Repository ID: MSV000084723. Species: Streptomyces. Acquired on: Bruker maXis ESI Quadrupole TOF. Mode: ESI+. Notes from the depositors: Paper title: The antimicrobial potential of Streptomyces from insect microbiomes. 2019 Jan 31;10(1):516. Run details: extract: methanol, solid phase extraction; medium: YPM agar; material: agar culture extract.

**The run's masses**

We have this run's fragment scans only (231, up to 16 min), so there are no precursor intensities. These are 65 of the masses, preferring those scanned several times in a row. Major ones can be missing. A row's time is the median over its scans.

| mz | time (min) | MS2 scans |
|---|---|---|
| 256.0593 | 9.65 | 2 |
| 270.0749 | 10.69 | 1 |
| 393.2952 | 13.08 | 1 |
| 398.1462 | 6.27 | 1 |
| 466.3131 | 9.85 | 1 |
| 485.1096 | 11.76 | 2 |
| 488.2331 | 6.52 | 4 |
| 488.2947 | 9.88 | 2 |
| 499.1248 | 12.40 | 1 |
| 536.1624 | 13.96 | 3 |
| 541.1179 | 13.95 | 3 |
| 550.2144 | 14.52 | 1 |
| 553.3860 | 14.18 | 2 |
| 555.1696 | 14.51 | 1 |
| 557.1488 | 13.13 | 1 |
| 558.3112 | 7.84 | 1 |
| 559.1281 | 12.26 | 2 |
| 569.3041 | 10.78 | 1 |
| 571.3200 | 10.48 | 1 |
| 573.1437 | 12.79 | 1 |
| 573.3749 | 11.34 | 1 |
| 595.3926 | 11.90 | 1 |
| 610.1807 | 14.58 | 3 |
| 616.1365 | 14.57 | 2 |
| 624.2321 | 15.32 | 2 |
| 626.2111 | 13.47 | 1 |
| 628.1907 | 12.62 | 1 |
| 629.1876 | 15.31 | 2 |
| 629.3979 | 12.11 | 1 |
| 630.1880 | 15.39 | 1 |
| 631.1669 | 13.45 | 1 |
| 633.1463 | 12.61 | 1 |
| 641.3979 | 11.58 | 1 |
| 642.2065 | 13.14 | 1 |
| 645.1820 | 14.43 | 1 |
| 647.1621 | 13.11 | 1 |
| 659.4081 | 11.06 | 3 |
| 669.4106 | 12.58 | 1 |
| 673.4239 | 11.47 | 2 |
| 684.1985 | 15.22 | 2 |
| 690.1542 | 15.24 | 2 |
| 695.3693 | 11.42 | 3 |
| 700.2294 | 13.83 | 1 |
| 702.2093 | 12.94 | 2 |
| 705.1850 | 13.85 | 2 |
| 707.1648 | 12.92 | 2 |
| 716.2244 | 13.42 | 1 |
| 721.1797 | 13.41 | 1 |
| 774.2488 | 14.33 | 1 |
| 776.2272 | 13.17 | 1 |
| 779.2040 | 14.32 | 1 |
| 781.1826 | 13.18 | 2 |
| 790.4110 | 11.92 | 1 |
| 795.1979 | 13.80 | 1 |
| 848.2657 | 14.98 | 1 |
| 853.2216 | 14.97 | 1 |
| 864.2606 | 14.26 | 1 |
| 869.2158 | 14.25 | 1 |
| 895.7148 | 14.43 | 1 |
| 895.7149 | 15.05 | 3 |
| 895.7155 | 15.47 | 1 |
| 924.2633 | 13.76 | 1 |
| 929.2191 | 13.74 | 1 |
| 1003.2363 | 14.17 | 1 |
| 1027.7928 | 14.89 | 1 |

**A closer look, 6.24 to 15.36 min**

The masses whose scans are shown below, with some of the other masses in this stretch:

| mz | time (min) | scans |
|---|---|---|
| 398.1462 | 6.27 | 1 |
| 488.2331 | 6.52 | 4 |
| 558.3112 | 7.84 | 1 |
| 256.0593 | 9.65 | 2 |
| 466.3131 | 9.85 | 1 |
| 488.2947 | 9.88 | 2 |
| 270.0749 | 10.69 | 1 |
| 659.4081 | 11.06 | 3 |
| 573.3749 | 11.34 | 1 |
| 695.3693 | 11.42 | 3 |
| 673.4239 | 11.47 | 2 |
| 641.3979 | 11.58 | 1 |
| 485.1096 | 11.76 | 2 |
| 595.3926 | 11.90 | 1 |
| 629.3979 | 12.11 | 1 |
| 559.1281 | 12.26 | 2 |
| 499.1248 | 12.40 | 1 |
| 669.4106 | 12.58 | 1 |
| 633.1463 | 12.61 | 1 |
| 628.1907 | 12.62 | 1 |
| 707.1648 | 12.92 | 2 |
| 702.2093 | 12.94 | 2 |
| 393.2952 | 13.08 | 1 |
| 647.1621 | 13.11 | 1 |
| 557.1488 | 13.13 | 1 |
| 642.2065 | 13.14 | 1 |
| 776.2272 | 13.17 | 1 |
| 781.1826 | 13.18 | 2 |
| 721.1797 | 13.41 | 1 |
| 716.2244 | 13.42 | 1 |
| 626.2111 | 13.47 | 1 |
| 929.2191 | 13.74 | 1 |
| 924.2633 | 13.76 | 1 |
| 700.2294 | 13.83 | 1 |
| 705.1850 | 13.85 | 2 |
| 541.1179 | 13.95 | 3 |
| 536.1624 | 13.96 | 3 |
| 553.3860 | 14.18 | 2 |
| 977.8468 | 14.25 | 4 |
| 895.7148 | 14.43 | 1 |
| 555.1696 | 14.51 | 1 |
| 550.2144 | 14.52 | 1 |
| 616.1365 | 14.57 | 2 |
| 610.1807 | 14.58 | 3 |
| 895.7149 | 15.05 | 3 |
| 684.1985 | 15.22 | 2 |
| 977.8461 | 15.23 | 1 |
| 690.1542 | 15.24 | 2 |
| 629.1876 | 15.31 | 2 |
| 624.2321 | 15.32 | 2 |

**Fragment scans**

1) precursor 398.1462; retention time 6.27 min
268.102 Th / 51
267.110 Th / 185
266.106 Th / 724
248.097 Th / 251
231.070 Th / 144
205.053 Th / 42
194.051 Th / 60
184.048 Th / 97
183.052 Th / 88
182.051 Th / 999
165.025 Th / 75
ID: [M+H]+ of C16H23N5O5S; best candidate, uncertain: 2-Methylthioribosyl-trans-zeatin, CSc1nc(NCC=C(C)CO)c2ncn(C3OC(CO)C(O)C3O)c2n1.
Ranked candidates for C16H23N5O5S [M+H]+: 2-Methylthioribosyl-trans-zeatin, CSc1nc(NCC=C(C)CO)c2ncn(C3OC(CO)C(O)C3O)c2n1: 0.68; other: 0.32

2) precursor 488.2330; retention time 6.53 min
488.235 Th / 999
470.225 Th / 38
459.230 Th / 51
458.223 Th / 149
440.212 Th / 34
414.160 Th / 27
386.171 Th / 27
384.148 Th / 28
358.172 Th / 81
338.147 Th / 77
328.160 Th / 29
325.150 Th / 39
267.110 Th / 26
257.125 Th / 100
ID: Mass differences fit H2O to 470.225, CH2O to 458.223. Candidate ion formulas, none certain: C19H38NO13+, score 0.72. Top candidate: [M+H]+ of C19H37NO13. Under C19H38NO13+: fragments: 470.225 C19H36NO12+, 458.223 C18H36NO12+, 440.212 C18H34NO11+, 414.160 C15H28NO12+, 386.171 C14H28NO11+, 384.148 C14H26NO11+, 358.172 C13H28NO10+, 338.147 C13H24NO9+, 328.160 C12H26NO9+, 325.150 C13H25O9+, 267.110 C10H19O8+, 257.125 C9H21O8+.

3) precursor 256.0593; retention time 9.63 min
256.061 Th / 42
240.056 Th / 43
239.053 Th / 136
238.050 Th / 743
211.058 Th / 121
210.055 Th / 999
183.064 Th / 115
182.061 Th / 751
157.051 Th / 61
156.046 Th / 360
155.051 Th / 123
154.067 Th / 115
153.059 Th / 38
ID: C14H10NO4+; most likely C14H9NO4 as [M+H]+. No structure assigned.
Assigned peaks: 154.067 = C11H8N+; 155.051 = C11H7O+; 156.046 = C10H6NO+; 182.061 = C12H8NO+ loss of C2H2O3; 210.055 = C13H8NO2+ loss of CH2O2; 238.050 = C14H8NO3+ loss of H2O; 256.061 = precursor

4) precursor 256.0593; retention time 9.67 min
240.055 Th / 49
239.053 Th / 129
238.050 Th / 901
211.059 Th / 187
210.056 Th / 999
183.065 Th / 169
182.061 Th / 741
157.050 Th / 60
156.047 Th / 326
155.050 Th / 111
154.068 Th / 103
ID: C14H10NO4+; most likely C14H9NO4 as [M+H]+. No structure assigned.
Assigned peaks: 155.050 = C11H7O+; 156.047 = C10H6NO+; 182.061 = C12H8NO+ loss of C2H2O3; 210.056 = C13H8NO2+ loss of CH2O2; 238.050 = C14H8NO3+ loss of H2O

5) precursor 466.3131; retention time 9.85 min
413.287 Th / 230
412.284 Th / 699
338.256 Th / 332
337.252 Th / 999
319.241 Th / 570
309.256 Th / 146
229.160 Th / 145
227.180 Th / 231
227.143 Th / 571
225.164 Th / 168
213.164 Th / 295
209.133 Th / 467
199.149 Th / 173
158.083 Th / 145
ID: [M+H]+ of C26H43NO6. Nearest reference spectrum glycocholic acid, CC(CCC(=O)NCC(=O)O)C1CCC2C3C(O)CC4CC(O)CCC4(C)C3CC(O)C12C; the fit is partial, so an isomer is as likely. The isomer glycohyocholic acid (CC(CCC(=O)NCC(=O)O)C1CCC2C3C(O)C(O)C4CC(O)CCC4(C)C3CCC12C) fits about as well.
Assigned peaks: 158.083 = C7H12NO3+; 199.149 = C15H19+; 209.133 = C16H17+; 213.164 = C16H21+; 225.164 = C17H21+; 227.143 = C16H19O+; 229.160 = C16H21O+; 309.256 = C23H33+; 319.241 = C24H31+; 337.252 = C24H33O+; 412.284 = C26H38NO3+ loss of 3 H2O

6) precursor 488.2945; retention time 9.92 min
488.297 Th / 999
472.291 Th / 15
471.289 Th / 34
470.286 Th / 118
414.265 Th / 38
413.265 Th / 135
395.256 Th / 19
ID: Elutes with scan 5, and the two masses fit one molecule, C26H43NO6, as [M+H]+ there and [M+Na]+ here. [M+Na]+ of C26H43NO6; probably glycocholic acid, CC(CCC(=O)NCC(=O)O)C1CCC2C3C(O)CC4CC(O)CCC4(C)C3CC(O)C12C or a near isomer. Likely class: Steroids and steroid derivatives.
Ranked candidates for C26H43NO6 [M+Na]+: glycocholic acid, CC(CCC(=O)NCC(=O)O)C1CCC2C3C(O)CC4CC(O)CCC4(C)C3CC(O)C12C: 0.39; CC(CCC(=O)NCC(=O)O)C1CCC2C3CC(O)C4CC(O)CCC4(C)C3CC(O)C12C: 0.11; CC(CCC(=O)NCC(=O)O)C1CCC2C3(O)CCC4CC(O)CCC4(C)C3CC(O)C12C: 0.05; other: 0.45
Assigned peaks: 413.265 = C24H38NaO4+ loss of C2H5NO2; 470.286 = C26H41NNaO5+ loss of H2O; 488.297 = precursor

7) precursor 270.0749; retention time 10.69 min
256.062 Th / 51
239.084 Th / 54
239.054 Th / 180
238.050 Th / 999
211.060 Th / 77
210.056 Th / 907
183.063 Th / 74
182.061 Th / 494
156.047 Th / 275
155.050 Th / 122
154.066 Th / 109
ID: C15H12NO4+; most likely C15H11NO4 as [M+H]+. No structure assigned.
Ranked candidates for C15H11NO4 [M+H]+: COC(=O)c1cccc2oc(-c3ccccc3O)nc12: 0.21; Mycemycin A, COC(=O)c1cccc2c1NC(=O)c1ccccc1O2: 0.03; other: 0.76
Assigned peaks: 154.066 = C11H8N+; 155.050 = C11H7O+; 156.047 = C10H6NO+; 182.061 = C12H8NO+ loss of C3H4O3; 210.056 = C13H8NO2+ loss of C2H4O2; 238.050 = C14H8NO3+ loss of CH4O; 256.062 = C14H10NO4+ loss of CH2

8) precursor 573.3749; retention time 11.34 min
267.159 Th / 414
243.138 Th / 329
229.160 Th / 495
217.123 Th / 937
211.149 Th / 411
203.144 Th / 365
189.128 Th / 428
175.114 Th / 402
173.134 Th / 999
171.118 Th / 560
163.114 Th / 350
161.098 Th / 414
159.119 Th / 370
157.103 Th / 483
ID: Tentative composition C34H53O7+.
Assigned peaks: 157.103 = C12H13+; 159.119 = C12H15+; 161.098 = C11H13O+; 163.114 = C11H15O+; 171.118 = C13H15+; 173.134 = C13H17+; 175.114 = C12H15O+; 189.128 = C13H17O+; 203.144 = C14H19O+; 211.149 = C16H19+; 217.123 = C14H17O2+; 229.160 = C16H21O+; 243.138 = C16H19O2+; 267.159 = C15H23O4+

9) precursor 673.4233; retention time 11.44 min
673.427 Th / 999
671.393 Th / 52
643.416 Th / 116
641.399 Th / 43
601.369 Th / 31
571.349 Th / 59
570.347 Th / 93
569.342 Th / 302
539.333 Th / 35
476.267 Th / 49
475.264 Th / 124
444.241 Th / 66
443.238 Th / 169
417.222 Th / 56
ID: Mass differences fit CH2O to 643.416, CH4O to 641.399.

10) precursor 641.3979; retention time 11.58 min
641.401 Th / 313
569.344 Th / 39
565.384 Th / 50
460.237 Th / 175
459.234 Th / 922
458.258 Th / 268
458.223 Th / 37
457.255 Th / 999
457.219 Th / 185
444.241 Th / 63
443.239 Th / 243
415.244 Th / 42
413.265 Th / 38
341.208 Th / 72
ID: Candidate ion formulas, none certain: C33H57N2O10+, score 0.12.

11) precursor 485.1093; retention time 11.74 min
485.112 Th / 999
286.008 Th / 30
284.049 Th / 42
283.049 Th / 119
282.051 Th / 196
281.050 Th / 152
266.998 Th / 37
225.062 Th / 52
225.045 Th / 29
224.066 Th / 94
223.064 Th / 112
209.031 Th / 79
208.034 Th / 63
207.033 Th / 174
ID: Likely siloxane background ion.

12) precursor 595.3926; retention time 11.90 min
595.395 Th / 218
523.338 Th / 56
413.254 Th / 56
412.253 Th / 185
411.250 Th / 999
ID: Candidate ion formulas, none certain: C30H61O7P2+, score 0.17.

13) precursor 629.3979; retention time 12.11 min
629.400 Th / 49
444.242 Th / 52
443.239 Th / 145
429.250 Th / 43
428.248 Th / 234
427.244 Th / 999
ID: Candidate ion formulas, none certain: C32H57N2O10+, score 0.25.

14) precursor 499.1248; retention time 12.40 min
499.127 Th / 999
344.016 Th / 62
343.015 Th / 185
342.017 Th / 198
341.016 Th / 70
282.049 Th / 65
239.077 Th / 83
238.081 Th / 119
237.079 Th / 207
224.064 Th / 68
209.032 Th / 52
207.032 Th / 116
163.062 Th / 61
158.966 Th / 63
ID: Likely metal adduct ion.

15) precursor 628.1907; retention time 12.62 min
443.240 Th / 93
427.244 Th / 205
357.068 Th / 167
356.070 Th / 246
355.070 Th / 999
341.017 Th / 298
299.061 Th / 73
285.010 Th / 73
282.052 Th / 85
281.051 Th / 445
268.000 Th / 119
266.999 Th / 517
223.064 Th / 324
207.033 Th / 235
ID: Unknown.

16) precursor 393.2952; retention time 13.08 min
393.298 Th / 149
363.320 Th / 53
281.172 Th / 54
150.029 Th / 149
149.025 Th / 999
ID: C22H42NaO4+; most likely C22H42O4 as [M+Na]+. No structure assigned. Some main peaks are unassigned, so the spectrum may be mixed.

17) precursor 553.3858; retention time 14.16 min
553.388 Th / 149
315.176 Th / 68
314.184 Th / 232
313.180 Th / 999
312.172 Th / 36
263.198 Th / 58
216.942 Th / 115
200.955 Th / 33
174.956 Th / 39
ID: Tentative composition C30H58NaO5S+.
Ranked candidates for C30H58O5S [M+Na]+: Didodecyl 3,3'-sulphinylbispropionate, CCCCCCCCCCCCOC(=O)CC[S+]([O-])CCC(=O)OCCCCCCCCCCCC: 0.37; other: 0.63
Assigned peaks: 263.198 = C15H28NaO2+; 313.180 = C15H30NaO3S+; 553.388 = precursor

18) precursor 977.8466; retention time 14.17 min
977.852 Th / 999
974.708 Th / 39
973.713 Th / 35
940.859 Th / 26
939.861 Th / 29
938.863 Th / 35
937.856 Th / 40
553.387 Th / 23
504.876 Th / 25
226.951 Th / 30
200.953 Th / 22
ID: Likely siloxane background ion. This scan alone may not settle the call.

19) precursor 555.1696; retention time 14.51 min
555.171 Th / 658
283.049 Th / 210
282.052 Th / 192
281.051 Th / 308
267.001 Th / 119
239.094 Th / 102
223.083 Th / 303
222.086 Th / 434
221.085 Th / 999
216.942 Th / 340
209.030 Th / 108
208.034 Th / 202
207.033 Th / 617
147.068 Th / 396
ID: Likely siloxane background ion.

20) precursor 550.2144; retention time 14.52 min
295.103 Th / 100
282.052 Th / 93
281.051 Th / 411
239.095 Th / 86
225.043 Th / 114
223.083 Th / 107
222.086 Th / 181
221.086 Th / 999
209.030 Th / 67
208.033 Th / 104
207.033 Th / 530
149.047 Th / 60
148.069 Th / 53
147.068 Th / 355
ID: Likely siloxane background ion.

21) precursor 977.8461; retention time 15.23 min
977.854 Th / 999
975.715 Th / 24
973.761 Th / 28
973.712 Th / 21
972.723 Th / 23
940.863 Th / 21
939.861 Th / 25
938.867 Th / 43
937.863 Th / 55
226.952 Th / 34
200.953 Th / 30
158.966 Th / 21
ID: Likely siloxane background ion. This scan alone may not settle the call.

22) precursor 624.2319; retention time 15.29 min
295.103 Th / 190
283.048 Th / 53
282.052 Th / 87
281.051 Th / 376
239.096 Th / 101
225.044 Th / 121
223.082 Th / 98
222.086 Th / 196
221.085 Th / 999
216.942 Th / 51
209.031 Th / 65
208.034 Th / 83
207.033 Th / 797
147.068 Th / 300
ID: Likely siloxane background ion.

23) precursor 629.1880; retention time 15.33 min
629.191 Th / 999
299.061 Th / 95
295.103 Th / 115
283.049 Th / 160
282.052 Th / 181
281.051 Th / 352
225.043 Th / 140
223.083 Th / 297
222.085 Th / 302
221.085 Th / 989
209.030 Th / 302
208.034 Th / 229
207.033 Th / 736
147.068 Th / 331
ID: Likely siloxane background ion.

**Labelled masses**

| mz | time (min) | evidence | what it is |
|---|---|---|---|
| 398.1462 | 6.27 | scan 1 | tentatively 2-Methylthioribosyl-trans-zeatin, C16H23N5O5S [M+H]+ |
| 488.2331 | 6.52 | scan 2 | unlabelled |
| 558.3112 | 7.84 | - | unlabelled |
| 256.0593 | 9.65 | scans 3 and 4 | probably C14H9NO4 [M+H]+ |
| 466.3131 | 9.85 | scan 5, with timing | probably [M+H]+ of the molecule that gives 488.2947 (likely glycocholic acid or an isomer) |
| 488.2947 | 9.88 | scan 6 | likely glycocholic acid or an isomer, C26H43NO6 [M+Na]+ |
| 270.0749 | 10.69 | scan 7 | probably C15H11NO4 [M+H]+ |
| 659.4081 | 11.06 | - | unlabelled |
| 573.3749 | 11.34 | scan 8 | tentatively C34H53O7+ |
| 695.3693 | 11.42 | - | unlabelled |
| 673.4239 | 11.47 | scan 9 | unlabelled |
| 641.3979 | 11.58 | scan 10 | unlabelled |
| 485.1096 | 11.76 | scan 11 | probably a siloxane background ion |
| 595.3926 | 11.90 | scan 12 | unlabelled |
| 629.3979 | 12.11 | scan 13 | unlabelled |
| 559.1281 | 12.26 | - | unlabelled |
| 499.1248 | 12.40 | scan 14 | probably a metal adduct ion |
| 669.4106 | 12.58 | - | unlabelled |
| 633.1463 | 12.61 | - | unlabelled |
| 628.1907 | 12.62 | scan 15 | unlabelled |
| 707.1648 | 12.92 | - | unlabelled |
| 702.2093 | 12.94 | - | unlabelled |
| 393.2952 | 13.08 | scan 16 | probably C22H42O4 [M+Na]+ (the spectrum may be mixed) |
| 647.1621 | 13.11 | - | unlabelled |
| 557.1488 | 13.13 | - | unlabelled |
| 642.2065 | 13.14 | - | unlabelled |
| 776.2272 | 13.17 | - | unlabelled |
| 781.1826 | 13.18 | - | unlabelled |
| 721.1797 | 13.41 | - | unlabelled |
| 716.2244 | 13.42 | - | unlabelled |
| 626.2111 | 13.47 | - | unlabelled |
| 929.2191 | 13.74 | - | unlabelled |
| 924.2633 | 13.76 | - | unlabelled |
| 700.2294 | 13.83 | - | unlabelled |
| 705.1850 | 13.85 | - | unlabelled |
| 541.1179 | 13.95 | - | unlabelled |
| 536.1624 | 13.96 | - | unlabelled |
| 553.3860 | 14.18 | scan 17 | tentatively C30H58NaO5S+ |
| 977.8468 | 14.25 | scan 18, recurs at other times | probably a siloxane background ion (perhaps background, or a peak's tail) |
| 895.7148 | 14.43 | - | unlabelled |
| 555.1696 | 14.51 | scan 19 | probably a siloxane background ion |
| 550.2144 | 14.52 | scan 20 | probably a siloxane background ion |
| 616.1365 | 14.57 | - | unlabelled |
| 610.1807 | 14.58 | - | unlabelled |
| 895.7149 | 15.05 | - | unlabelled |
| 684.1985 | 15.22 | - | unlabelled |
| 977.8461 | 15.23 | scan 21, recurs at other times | probably a siloxane background ion (perhaps background, or a peak's tail) |
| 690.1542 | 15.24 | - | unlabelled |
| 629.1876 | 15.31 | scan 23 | probably a siloxane background ion |
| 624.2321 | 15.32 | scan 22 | probably a siloxane background ion |

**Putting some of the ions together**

- At 9.88 min, 2 masses probably come from one molecule, likely glycocholic acid or an isomer (C26H43NO6): 488.2947 [M+Na]+ and 466.3131 [M+H]+.